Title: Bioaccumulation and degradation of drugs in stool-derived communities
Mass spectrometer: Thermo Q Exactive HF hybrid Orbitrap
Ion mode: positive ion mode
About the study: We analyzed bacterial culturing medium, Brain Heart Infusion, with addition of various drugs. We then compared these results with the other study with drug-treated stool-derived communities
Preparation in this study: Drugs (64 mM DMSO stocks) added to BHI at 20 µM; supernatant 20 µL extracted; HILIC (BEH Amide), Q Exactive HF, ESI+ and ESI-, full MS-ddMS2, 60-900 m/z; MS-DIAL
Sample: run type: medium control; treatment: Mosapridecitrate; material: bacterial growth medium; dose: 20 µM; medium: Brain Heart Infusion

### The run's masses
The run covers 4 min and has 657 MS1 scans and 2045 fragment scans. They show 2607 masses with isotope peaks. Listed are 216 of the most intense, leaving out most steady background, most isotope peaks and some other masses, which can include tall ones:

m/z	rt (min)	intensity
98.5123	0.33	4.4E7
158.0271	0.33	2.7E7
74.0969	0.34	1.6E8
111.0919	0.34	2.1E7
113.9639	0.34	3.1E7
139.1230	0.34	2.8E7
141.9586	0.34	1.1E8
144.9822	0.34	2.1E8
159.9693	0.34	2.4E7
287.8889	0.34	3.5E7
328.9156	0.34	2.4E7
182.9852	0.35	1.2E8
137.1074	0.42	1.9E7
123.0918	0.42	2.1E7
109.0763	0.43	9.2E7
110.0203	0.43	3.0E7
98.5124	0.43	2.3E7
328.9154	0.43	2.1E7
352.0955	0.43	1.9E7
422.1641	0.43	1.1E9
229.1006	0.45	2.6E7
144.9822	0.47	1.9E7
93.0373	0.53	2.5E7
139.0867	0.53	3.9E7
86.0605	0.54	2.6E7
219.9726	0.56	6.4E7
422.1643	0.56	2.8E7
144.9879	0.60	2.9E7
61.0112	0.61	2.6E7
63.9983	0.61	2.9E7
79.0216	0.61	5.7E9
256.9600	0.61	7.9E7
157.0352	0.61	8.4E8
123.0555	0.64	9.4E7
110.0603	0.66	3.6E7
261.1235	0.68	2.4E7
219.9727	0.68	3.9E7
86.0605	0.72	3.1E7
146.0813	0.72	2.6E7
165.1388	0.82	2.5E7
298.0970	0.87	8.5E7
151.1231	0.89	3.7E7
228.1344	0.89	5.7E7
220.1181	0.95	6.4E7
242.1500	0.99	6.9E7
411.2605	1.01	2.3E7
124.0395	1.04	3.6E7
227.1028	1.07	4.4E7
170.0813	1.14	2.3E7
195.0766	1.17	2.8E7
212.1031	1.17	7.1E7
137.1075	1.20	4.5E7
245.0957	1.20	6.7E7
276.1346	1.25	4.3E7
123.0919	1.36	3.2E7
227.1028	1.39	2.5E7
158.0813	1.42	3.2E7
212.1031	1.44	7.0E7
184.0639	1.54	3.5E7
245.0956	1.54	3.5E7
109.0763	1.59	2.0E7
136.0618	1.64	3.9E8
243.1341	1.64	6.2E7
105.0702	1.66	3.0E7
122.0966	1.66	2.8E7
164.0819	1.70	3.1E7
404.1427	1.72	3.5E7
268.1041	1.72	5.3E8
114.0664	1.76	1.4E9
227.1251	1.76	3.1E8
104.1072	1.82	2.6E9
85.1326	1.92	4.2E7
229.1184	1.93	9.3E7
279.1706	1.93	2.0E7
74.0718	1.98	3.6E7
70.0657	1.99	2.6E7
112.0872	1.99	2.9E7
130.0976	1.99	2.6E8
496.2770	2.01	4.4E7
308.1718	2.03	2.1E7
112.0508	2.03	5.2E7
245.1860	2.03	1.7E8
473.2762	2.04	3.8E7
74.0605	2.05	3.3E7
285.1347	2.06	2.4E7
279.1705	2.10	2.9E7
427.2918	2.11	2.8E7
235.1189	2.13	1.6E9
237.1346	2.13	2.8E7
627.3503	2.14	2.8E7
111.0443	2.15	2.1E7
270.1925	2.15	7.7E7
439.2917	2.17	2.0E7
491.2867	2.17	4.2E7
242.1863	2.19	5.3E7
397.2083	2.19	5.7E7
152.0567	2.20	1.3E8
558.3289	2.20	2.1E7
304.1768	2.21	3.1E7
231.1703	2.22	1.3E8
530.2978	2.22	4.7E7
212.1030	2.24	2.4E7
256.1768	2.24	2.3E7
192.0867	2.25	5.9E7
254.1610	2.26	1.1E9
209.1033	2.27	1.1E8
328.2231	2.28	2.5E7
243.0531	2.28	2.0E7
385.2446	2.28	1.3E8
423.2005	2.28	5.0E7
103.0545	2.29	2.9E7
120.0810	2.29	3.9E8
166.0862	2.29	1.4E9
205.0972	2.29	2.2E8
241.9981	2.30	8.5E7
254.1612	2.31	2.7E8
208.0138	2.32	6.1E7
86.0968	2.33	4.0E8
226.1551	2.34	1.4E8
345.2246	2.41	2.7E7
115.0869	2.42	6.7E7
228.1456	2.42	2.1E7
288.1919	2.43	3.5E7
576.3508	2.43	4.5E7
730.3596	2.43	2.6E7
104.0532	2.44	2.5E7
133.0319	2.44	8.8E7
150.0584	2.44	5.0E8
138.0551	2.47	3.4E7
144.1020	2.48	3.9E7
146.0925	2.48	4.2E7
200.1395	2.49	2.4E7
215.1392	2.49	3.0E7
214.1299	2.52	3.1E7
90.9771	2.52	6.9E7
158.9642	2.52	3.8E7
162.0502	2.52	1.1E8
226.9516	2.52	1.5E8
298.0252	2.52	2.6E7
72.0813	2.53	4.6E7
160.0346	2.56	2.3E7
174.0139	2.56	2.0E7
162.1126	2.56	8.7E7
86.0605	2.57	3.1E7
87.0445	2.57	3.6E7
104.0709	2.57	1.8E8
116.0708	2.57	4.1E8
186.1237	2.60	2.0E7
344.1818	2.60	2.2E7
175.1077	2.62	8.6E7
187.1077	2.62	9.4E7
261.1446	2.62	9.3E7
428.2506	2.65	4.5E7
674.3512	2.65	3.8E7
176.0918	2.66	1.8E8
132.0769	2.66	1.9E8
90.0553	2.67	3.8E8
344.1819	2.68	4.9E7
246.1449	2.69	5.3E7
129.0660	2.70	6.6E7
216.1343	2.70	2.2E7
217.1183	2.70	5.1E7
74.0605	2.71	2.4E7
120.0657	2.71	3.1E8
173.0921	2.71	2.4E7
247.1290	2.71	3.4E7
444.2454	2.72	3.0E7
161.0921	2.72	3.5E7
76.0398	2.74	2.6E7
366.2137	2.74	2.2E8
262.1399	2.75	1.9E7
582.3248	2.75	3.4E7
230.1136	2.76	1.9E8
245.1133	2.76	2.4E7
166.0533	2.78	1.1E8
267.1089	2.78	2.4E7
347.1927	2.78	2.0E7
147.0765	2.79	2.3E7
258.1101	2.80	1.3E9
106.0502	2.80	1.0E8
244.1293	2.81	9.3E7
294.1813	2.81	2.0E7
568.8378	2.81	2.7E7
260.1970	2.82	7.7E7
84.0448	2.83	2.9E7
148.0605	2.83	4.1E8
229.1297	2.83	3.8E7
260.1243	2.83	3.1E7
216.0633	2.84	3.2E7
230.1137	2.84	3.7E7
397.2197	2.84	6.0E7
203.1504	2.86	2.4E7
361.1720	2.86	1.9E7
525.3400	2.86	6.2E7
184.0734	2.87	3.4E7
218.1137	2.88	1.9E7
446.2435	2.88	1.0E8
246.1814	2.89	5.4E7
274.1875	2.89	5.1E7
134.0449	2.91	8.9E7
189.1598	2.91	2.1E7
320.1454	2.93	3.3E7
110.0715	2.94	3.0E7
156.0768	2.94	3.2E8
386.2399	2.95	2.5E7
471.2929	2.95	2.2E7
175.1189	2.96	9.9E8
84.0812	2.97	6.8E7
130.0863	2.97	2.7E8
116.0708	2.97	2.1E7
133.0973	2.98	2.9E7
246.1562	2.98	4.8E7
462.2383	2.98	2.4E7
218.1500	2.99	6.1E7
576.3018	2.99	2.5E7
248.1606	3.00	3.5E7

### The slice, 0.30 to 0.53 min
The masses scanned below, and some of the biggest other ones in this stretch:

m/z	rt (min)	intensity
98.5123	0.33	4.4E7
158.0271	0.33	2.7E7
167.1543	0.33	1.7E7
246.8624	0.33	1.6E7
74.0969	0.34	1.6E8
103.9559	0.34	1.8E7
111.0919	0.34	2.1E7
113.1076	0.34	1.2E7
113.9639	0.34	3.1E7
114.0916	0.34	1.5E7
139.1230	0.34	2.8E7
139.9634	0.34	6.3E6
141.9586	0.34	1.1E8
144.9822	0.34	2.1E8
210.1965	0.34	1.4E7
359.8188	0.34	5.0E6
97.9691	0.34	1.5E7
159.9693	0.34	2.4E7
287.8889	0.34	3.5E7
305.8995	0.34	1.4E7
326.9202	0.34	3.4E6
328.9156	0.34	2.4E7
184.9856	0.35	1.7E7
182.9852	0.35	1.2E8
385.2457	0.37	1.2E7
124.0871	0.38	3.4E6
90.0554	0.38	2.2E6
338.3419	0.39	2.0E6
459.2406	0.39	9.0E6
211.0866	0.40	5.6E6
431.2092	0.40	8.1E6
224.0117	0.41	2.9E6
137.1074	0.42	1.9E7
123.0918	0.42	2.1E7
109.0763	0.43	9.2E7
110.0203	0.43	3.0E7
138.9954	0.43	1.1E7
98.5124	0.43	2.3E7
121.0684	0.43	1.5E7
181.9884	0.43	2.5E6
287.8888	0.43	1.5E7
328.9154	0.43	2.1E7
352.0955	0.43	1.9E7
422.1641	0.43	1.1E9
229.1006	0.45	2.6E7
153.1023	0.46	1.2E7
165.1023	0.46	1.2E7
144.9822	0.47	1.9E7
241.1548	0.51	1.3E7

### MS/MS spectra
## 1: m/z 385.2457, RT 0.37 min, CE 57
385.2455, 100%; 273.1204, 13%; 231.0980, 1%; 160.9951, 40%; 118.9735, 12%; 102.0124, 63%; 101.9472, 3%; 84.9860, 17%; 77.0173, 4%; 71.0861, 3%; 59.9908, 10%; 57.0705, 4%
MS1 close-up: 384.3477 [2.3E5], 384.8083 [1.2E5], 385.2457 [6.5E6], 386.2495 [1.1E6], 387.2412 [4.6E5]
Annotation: C19H37N4S2+; most likely C19H36N4S2 as [M+H]+. No structure assigned. (p = 0.99).
Annotated peaks:
- m/z 57.0705 C4H9+
- m/z 59.9908 CH2NS+
- m/z 71.0861 C5H11+
- m/z 84.9860 C2HN2S+
- m/z 101.9472 C2NS2+
- m/z 118.9735 C2H3N2S2+
- m/z 273.1204 C11H21N4S2+
- m/z 385.2455 C19H37N4S2+ precursor
Ranked candidates for C19H36N4S2 [M+H]+:
- 4,6-bis(octylsulfanyl)-1,3,5-triazin-2-amine, CCCCCCCCSc1nc(N)nc(SCCCCCCCC)n1, p=0.27
- 6-(dioctylamino)-1H-1,3,5-triazine-2,4-dithione, CCCCCCCCN(CCCCCCCC)c1nc(=S)[nH]c(=S)[nH]1, p=0.15
- none of these, p=0.58

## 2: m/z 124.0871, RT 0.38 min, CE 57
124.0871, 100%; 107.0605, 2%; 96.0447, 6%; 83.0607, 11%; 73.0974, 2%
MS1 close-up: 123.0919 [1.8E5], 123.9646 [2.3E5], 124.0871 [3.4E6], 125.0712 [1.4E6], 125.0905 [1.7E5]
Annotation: Composition C6H10N3+; not identified further. (p = 1.00).
Annotated peaks:
- m/z 83.0607 C4H7N2+
- m/z 107.0605 C6H7N2+
- m/z 124.0871 C6H10N3+ precursor

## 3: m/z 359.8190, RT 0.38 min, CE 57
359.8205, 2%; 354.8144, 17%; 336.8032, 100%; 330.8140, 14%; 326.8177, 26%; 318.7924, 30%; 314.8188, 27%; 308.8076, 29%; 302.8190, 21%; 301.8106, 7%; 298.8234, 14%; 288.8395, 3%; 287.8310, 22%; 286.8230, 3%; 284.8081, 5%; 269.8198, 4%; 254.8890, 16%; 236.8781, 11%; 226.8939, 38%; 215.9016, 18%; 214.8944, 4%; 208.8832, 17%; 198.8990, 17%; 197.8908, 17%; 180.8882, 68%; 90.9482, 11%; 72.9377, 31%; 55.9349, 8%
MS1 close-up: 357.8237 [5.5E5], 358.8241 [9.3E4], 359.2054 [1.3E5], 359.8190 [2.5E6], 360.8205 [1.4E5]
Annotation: Likely inorganic or metal-containing ion. (p = 0.80)

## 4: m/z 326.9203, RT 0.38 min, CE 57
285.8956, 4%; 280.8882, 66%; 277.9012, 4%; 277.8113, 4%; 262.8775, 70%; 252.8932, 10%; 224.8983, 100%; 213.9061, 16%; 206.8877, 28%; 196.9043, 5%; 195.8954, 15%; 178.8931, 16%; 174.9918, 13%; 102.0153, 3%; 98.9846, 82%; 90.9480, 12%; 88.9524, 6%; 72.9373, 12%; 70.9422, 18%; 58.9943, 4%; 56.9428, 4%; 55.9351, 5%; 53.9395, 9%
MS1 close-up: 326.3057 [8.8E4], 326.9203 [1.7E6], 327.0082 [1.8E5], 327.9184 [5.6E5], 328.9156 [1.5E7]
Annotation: Likely inorganic or metal-containing ion. (p = 0.80)

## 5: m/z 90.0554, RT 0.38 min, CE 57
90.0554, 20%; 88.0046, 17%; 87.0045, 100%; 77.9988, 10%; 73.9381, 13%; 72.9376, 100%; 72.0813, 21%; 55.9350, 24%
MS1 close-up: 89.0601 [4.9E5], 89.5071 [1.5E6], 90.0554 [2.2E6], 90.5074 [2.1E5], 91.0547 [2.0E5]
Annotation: Composition C3H8NO2+; not identified further. Some main peaks are unassigned, so the spectrum may be mixed.

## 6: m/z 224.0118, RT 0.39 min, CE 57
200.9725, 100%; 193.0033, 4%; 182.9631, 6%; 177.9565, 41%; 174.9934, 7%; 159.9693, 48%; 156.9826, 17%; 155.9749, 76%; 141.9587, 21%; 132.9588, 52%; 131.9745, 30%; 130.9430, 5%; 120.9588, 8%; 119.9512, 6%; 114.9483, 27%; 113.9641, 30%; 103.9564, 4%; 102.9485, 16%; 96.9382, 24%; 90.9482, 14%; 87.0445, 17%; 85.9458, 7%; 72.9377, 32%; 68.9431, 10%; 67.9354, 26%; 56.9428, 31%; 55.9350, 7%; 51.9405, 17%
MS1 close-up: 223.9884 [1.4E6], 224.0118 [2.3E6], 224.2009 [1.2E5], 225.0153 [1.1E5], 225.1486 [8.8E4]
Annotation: Likely inorganic or metal-containing ion. (p = 0.80)

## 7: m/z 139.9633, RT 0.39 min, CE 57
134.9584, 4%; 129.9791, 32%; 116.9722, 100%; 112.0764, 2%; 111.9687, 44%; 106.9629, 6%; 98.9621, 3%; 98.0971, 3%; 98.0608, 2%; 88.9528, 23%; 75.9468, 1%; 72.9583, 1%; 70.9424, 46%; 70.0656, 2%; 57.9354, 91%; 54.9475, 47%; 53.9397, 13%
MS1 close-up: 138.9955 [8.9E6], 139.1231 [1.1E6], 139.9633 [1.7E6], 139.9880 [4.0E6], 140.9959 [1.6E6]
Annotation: Likely inorganic or metal-containing ion. (p = 0.80) The spectrum may be mixed.

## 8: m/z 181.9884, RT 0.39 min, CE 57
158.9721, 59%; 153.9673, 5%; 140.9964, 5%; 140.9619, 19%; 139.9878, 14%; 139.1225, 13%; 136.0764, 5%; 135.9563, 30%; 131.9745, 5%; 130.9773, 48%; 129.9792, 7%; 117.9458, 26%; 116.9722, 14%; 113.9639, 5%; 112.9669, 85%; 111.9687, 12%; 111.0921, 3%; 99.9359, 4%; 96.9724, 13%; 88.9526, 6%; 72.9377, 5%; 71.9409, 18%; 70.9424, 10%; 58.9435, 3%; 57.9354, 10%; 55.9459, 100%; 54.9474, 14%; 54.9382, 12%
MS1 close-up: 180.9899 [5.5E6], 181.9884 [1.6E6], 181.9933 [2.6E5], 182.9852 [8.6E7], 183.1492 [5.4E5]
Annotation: Likely inorganic or metal-containing ion. (p = 0.80)

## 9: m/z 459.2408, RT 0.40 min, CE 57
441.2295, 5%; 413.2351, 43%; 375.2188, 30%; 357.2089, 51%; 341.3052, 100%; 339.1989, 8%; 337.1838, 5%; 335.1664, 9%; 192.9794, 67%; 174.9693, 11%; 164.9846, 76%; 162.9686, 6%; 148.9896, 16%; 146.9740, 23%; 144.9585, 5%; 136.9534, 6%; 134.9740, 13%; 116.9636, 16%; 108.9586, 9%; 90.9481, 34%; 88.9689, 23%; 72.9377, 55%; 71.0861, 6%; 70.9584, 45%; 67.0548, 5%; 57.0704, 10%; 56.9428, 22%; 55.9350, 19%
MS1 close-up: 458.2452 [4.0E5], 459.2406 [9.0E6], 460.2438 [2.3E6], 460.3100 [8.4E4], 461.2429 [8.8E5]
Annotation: Fragments with one fitting formula: 71.0861 C5H11+, 57.0704 C4H9+. Formula: undetermined. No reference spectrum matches.

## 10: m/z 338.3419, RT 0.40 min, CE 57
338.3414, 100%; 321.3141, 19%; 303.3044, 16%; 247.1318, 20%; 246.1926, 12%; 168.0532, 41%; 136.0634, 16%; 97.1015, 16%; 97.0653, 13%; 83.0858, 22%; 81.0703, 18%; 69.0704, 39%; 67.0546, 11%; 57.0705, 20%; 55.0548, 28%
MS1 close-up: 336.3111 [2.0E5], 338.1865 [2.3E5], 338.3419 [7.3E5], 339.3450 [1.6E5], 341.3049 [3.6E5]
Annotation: Composition C22H44NO+; not identified further. (p = 1.00).
Annotated peaks:
- m/z 55.0548 C4H7+
- m/z 57.0705 C4H9+
- m/z 67.0546 C5H7+
- m/z 69.0704 C5H9+
- m/z 81.0703 C6H9+
- m/z 83.0858 C6H11+
- m/z 97.0653 C6H9O+
- m/z 97.1015 C7H13+
- m/z 338.3414 C22H44NO+ precursor

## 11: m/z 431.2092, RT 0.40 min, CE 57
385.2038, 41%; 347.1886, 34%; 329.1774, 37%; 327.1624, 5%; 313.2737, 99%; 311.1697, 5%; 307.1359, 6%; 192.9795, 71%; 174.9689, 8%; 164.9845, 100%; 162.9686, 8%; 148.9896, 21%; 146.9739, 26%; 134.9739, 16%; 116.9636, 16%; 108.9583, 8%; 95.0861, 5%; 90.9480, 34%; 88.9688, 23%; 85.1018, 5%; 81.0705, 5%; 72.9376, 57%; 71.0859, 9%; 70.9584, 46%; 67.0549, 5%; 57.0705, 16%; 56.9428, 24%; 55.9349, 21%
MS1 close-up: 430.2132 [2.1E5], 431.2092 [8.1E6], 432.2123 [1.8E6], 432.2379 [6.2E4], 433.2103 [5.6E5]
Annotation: Losses from the precursor: CH2O2 to 385.2038. Fragments with one fitting formula: 95.0861 C7H11+, 85.1018 C6H13+, 71.0859 C5H11+, 67.0549 C5H7+, 57.0705 C4H9+. Formula: undetermined. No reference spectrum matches.

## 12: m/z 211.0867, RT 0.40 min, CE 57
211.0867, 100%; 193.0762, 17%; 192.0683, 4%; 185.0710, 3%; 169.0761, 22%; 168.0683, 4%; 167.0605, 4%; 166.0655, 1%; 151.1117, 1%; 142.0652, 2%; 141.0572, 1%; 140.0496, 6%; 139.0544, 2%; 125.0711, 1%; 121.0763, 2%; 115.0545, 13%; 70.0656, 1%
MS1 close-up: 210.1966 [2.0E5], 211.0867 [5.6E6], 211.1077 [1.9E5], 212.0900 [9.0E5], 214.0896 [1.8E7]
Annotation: Formula C13H10N2O, ion [M+H]+. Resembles 1-acetyl beta carboline (CC(=O)c1nccc2c1[nH]c1ccccc12) but not peak for peak; possibly an isomer.
Annotated peaks:
- m/z 166.0655 C12H8N+
- m/z 167.0605 C11H7N2+
- m/z 169.0761 C11H9N2+
- m/z 185.0710 C11H9N2O+
- m/z 192.0683 C13H8N2+•
- m/z 193.0762 C13H9N2+
- m/z 211.0867 C13H11N2O+ precursor

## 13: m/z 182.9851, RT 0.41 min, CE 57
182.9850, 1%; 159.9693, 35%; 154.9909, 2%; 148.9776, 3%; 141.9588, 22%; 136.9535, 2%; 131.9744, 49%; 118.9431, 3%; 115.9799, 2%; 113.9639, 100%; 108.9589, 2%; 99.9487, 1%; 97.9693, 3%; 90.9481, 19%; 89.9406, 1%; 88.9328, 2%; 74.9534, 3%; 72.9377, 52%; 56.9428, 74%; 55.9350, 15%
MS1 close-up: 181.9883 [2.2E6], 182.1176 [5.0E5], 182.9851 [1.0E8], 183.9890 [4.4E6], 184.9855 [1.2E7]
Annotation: Likely inorganic or metal-containing ion. (p = 0.80)

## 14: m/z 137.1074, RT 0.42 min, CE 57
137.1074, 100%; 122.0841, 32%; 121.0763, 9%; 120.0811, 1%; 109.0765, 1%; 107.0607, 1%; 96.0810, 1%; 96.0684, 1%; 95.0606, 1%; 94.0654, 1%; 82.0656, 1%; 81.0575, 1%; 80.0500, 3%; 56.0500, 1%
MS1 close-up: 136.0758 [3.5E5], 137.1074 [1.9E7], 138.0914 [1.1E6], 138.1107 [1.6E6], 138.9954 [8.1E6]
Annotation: C8H13N2+; most likely C8H12N2 as [M+H]+. No structure assigned. (p = 1.00). Likely class: Diazines.
Annotated peaks:
- m/z 56.0500 C3H6N+
- m/z 80.0500 C5H6N+
- m/z 95.0606 C5H7N2+
- m/z 107.0607 C6H7N2+
- m/z 109.0765 C6H9N2+
- m/z 121.0763 C7H9N2+
- m/z 122.0841 C7H10N2+•
- m/z 137.1074 C8H13N2+ precursor
Ranked candidates for C8H12N2 [M+H]+:
- 3-Ethyl-2,5-dimethylpyrazine, CCc1nc(C)cnc1C, p=0.42
- 2-ethyl-3,5-dimethylpyrazine, CCc1ncc(C)nc1C, p=0.25
- 5-Ethyl-2,3-dimethylpyrazine, CCc1cnc(C)c(C)n1, p=0.14
- 2,6-Diethylpyrazine, CCc1cncc(CC)n1, p=0.06
- none of these, p=0.13

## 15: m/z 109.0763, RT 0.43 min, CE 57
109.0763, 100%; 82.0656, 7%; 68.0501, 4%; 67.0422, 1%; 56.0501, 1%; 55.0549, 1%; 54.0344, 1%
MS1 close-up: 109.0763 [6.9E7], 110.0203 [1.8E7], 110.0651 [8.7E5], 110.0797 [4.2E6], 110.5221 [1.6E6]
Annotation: Composition C6H9N2+; not identified further. (p = 1.00).
Annotated peaks:
- m/z 54.0344 C3H4N+
- m/z 55.0549 C4H7+
- m/z 56.0501 C3H6N+
- m/z 68.0501 C4H6N+
- m/z 82.0656 C5H8N+
- m/z 109.0763 C6H9N2+ precursor

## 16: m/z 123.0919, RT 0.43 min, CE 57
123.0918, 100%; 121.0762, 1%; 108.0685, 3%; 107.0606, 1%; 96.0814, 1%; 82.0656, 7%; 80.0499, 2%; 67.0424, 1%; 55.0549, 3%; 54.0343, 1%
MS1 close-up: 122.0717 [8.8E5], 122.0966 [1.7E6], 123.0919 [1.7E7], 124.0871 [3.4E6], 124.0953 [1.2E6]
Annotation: C7H10N2, [M+H]+: 2,3,5-Trimethylpyrazine or an isomer (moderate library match). Cc1cnc(C)c(C)n1. Compound class: Organoheterocyclic compounds > Diazines.
Annotated peaks:
- m/z 54.0343 C3H4N+
- m/z 55.0549 C4H7+
- m/z 80.0499 C5H6N+
- m/z 82.0656 C5H8N+
- m/z 96.0814 C6H10N+
- m/z 108.0685 C6H8N2+•
- m/z 123.0918 C7H11N2+ precursor

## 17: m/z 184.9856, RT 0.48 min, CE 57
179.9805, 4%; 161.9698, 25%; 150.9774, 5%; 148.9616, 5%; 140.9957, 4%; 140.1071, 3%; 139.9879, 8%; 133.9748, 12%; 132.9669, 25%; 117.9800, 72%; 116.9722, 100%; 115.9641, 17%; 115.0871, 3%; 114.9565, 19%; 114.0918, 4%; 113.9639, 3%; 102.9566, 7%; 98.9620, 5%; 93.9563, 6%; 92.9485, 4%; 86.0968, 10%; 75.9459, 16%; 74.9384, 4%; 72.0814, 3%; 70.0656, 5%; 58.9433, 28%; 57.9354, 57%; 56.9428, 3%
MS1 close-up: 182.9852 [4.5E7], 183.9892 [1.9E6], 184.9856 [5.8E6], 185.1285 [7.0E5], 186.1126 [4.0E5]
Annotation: Likely inorganic or metal-containing ion. (p = 0.80)

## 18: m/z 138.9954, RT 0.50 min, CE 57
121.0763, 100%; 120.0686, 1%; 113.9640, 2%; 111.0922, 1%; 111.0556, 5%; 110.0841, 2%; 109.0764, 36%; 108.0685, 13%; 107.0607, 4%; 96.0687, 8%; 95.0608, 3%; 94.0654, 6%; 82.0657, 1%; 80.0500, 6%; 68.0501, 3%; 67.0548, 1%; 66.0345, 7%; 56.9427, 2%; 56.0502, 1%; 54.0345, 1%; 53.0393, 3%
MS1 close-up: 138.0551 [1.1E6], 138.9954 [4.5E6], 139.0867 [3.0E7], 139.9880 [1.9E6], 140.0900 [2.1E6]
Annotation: Formula: undetermined. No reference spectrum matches. The spectrum may be mixed.

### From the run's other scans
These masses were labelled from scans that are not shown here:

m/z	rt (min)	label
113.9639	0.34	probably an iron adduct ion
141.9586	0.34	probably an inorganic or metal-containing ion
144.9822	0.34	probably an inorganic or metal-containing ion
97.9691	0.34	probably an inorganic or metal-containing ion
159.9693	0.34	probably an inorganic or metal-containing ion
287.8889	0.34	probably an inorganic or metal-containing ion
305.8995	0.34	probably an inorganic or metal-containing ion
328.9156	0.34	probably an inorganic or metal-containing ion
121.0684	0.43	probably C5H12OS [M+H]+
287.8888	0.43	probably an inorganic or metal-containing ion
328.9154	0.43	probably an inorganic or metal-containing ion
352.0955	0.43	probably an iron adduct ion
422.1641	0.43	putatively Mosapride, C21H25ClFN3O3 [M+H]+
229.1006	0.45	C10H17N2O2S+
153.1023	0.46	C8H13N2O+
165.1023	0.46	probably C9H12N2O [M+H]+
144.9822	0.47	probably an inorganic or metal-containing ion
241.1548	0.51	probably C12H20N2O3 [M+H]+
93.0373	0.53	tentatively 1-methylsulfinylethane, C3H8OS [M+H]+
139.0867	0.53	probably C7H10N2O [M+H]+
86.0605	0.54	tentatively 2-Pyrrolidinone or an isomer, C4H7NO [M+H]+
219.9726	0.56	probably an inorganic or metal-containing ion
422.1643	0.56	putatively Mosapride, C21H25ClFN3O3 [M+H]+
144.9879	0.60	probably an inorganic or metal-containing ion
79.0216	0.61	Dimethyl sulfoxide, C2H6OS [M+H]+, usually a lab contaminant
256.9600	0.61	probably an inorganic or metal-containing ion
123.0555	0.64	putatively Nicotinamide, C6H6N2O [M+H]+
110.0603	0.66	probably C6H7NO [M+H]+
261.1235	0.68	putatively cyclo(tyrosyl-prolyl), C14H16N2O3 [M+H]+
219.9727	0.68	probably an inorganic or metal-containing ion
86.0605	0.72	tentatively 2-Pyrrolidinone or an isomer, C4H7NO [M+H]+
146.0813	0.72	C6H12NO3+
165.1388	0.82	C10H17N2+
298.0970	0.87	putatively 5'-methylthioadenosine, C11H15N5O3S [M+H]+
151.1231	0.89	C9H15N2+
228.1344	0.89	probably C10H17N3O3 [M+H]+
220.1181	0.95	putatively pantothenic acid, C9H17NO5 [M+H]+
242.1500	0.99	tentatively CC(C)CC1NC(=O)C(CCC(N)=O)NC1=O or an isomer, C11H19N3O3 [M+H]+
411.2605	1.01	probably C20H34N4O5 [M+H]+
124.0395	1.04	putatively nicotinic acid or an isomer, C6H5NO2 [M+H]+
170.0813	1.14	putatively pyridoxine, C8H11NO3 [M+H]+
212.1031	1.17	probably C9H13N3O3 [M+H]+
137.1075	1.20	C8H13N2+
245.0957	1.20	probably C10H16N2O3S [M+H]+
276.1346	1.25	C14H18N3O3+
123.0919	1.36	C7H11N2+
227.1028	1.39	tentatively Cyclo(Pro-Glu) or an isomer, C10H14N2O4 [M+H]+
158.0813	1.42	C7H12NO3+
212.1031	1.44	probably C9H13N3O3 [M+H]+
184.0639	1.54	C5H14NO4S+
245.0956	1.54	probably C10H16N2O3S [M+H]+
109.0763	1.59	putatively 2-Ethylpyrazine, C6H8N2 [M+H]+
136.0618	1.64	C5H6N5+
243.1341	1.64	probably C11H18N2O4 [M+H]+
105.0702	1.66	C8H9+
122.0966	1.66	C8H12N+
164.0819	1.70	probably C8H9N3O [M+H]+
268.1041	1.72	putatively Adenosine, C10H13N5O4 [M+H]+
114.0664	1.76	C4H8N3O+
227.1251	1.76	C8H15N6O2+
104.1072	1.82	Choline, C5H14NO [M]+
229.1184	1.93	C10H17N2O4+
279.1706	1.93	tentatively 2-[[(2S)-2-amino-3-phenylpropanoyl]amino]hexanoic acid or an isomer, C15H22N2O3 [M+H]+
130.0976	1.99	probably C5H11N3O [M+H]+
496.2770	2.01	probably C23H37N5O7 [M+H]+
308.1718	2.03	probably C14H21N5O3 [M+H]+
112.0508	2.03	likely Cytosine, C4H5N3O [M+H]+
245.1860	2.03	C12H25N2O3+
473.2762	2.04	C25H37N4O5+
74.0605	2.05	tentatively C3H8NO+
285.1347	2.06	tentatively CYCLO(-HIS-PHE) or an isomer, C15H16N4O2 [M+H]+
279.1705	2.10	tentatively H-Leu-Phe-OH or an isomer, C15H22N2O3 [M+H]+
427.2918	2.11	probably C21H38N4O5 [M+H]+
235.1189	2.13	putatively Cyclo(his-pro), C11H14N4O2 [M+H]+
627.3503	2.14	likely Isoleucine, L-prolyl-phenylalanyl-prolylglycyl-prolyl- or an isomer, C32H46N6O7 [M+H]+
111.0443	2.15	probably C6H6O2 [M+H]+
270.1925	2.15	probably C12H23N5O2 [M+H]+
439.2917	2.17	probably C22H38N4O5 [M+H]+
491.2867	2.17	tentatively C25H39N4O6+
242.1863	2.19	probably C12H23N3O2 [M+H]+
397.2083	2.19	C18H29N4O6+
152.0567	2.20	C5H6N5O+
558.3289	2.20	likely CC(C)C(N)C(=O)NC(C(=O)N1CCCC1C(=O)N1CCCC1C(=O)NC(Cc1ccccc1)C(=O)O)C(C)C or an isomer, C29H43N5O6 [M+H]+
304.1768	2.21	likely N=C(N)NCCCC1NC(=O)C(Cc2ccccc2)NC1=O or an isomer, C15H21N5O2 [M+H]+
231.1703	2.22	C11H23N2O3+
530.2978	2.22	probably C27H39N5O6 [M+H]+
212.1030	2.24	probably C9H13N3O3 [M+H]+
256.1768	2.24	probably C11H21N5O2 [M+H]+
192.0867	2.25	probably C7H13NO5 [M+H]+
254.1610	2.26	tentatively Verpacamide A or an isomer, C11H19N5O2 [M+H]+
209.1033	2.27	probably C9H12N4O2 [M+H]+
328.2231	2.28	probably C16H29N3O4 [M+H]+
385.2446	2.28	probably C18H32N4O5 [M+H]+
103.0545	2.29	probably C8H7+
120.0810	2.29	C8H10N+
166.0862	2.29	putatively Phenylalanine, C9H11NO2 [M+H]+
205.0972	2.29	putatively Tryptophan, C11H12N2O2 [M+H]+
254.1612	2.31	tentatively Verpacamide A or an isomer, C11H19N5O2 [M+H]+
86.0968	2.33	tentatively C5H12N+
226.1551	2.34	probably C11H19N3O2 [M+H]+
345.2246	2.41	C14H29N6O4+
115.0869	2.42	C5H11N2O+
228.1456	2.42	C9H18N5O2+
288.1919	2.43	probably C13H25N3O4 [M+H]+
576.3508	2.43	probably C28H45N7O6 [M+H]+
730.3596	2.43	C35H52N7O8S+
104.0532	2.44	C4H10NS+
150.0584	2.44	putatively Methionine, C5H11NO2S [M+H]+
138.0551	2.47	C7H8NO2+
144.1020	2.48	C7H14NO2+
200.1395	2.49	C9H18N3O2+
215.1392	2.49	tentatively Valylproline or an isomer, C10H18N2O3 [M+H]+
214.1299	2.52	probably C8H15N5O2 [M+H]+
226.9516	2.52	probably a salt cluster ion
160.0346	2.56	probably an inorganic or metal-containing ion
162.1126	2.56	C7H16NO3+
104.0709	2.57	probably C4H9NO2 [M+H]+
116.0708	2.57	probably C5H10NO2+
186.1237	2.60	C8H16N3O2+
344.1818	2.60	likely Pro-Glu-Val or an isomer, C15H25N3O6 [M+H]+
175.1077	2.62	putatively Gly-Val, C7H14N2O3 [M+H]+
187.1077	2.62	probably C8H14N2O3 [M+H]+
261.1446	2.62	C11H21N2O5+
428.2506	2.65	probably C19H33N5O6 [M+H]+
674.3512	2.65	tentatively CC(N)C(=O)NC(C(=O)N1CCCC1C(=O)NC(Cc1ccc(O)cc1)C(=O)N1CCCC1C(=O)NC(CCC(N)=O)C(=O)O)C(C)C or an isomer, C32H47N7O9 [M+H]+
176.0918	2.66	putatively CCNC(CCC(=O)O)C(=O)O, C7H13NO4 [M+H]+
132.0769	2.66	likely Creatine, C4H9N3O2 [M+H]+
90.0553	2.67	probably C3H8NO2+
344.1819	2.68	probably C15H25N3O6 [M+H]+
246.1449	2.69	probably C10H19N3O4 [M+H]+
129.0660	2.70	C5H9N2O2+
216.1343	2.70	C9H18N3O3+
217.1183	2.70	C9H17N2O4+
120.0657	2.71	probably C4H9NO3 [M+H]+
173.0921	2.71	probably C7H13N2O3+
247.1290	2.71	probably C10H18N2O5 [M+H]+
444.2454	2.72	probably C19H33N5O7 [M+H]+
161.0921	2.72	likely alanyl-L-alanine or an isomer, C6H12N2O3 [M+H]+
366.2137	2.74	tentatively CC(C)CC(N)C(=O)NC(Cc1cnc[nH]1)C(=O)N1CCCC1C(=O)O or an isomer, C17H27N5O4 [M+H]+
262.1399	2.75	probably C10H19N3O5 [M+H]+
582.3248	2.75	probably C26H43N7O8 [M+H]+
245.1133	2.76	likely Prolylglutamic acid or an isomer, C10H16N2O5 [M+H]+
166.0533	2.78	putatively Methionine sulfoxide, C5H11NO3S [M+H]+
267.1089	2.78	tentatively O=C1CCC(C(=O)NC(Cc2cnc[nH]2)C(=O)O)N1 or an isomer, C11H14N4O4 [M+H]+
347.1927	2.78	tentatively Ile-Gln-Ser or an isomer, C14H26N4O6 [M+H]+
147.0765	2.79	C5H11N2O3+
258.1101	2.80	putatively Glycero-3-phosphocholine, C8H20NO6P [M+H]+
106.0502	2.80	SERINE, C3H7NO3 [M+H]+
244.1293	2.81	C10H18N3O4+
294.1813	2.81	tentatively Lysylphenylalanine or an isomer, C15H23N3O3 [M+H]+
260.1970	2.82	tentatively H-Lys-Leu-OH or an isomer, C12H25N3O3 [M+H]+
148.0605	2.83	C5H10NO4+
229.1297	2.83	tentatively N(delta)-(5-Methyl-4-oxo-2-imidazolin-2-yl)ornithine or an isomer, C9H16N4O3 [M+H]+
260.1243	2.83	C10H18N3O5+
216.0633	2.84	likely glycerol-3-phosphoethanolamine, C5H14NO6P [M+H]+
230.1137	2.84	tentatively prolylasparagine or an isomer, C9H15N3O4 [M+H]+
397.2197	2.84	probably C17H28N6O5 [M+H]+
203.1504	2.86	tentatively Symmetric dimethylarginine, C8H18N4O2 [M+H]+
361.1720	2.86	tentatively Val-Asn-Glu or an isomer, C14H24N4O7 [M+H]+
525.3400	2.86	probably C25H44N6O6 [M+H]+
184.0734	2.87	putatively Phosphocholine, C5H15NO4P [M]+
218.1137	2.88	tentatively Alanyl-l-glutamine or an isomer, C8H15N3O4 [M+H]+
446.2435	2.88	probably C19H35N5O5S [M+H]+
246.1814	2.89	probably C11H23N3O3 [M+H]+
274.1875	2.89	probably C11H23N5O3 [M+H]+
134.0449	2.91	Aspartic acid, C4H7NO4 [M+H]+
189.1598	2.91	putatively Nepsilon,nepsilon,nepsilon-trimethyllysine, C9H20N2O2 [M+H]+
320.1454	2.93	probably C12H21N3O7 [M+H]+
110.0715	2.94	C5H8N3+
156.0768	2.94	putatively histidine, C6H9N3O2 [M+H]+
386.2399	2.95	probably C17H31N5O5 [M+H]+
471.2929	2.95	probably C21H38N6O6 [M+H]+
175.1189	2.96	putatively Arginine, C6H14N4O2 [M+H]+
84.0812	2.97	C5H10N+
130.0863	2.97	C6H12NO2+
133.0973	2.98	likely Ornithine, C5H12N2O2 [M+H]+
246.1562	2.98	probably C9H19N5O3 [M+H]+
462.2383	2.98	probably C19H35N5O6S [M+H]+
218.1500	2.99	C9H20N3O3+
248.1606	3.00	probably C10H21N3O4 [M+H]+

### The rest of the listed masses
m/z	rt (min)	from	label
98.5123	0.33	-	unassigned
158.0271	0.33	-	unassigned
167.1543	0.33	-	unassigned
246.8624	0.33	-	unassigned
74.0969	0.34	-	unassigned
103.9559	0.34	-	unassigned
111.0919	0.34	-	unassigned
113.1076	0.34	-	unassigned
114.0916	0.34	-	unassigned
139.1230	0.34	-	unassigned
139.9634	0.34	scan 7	probably an inorganic or metal-containing ion
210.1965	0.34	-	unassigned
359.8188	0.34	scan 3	probably an inorganic or metal-containing ion
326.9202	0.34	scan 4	probably an inorganic or metal-containing ion
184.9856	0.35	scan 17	probably an inorganic or metal-containing ion
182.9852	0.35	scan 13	probably an inorganic or metal-containing ion
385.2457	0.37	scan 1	probably C19H36N4S2 [M+H]+
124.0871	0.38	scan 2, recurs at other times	C6H10N3+ (perhaps background, or a peak's tail)
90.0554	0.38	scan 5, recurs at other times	probably C3H8NO2+ (the spectrum may be mixed) (perhaps background, or a peak's tail)
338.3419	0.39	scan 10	C22H44NO+
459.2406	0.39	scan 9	unassigned
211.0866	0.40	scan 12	tentatively 1-acetyl beta carboline or an isomer, C13H10N2O [M+H]+
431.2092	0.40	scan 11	unassigned
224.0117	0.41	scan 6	probably an inorganic or metal-containing ion
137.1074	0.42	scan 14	probably C8H12N2 [M+H]+
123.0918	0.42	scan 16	tentatively 2,3,5-Trimethylpyrazine or an isomer, C7H10N2 [M+H]+
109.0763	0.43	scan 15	C6H9N2+
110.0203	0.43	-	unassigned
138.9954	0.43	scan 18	unassigned
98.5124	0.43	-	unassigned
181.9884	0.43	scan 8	probably an inorganic or metal-containing ion
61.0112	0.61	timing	probably [M+H-H2O]+ of the molecule that gives 79.0216 (Dimethyl sulfoxide), usually a lab contaminant
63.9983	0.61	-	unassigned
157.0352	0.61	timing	probably [2M+H]+ of the molecule that gives 79.0216 (Dimethyl sulfoxide), usually a lab contaminant
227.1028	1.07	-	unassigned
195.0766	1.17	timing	probably [M+H-NH3]+ of the molecule that gives 212.1031 (C9H13N3O3)
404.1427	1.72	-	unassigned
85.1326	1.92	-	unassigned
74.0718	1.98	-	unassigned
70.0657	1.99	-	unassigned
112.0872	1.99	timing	probably [M+H-H2O]+ of the molecule that gives 130.0976 (C5H11N3O)
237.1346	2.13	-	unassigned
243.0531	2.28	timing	probably [M+K]+ of the molecule that gives 205.0972 (putatively Tryptophan)
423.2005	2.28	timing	probably [M+K]+ of the molecule that gives 385.2446 (C18H32N4O5)
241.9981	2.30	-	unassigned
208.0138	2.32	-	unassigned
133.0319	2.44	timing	probably [M+H-NH3]+ of the molecule that gives 150.0584 (putatively Methionine)
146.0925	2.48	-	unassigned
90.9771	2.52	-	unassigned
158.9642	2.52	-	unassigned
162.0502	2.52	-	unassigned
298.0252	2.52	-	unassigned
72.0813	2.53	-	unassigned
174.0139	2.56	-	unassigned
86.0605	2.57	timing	probably [M+H-H2O]+ of the molecule that gives 104.0709 (C4H9NO2)
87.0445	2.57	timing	probably [M+H-NH3]+ of the molecule that gives 104.0709 (C4H9NO2)
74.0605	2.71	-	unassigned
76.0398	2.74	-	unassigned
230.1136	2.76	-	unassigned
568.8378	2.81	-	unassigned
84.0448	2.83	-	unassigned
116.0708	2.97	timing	probably [M+H-NH3]+ of the molecule that gives 133.0973 (likely Ornithine)
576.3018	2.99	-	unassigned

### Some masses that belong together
- At 0.61 min, 3 masses probably come from one molecule, Dimethyl sulfoxide (C2H6OS), usually a lab contaminant: 79.0216 [M+H]+, 61.0112 [M+H-H2O]+ and 157.0352 [2M+H]+.
- At 1.17 min, 2 masses probably come from one molecule, C9H13N3O3: 212.1031 [M+H]+ and 195.0766 [M+H-NH3]+.
- At 1.99 min, 2 masses probably come from one molecule, C5H11N3O: 130.0976 [M+H]+ and 112.0872 [M+H-H2O]+.
- At 2.28 min, 2 masses probably come from one molecule, C18H32N4O5: 385.2446 [M+H]+ and 423.2005 [M+K]+.
- At 2.29 min, 2 masses probably come from one molecule, putatively Tryptophan (C11H12N2O2): 205.0972 [M+H]+ and 243.0531 [M+K]+.
- At 2.44 min, 2 masses probably come from one molecule, putatively Methionine (C5H11NO2S): 150.0584 [M+H]+ and 133.0319 [M+H-NH3]+.
- At 2.57 min, 3 masses probably come from one molecule, C4H9NO2: 104.0709 [M+H]+, 86.0605 [M+H-H2O]+ and 87.0445 [M+H-NH3]+.
- At 2.98 min, 2 masses probably come from one molecule, likely Ornithine (C5H12N2O2): 133.0973 [M+H]+ and 116.0708 [M+H-NH3]+.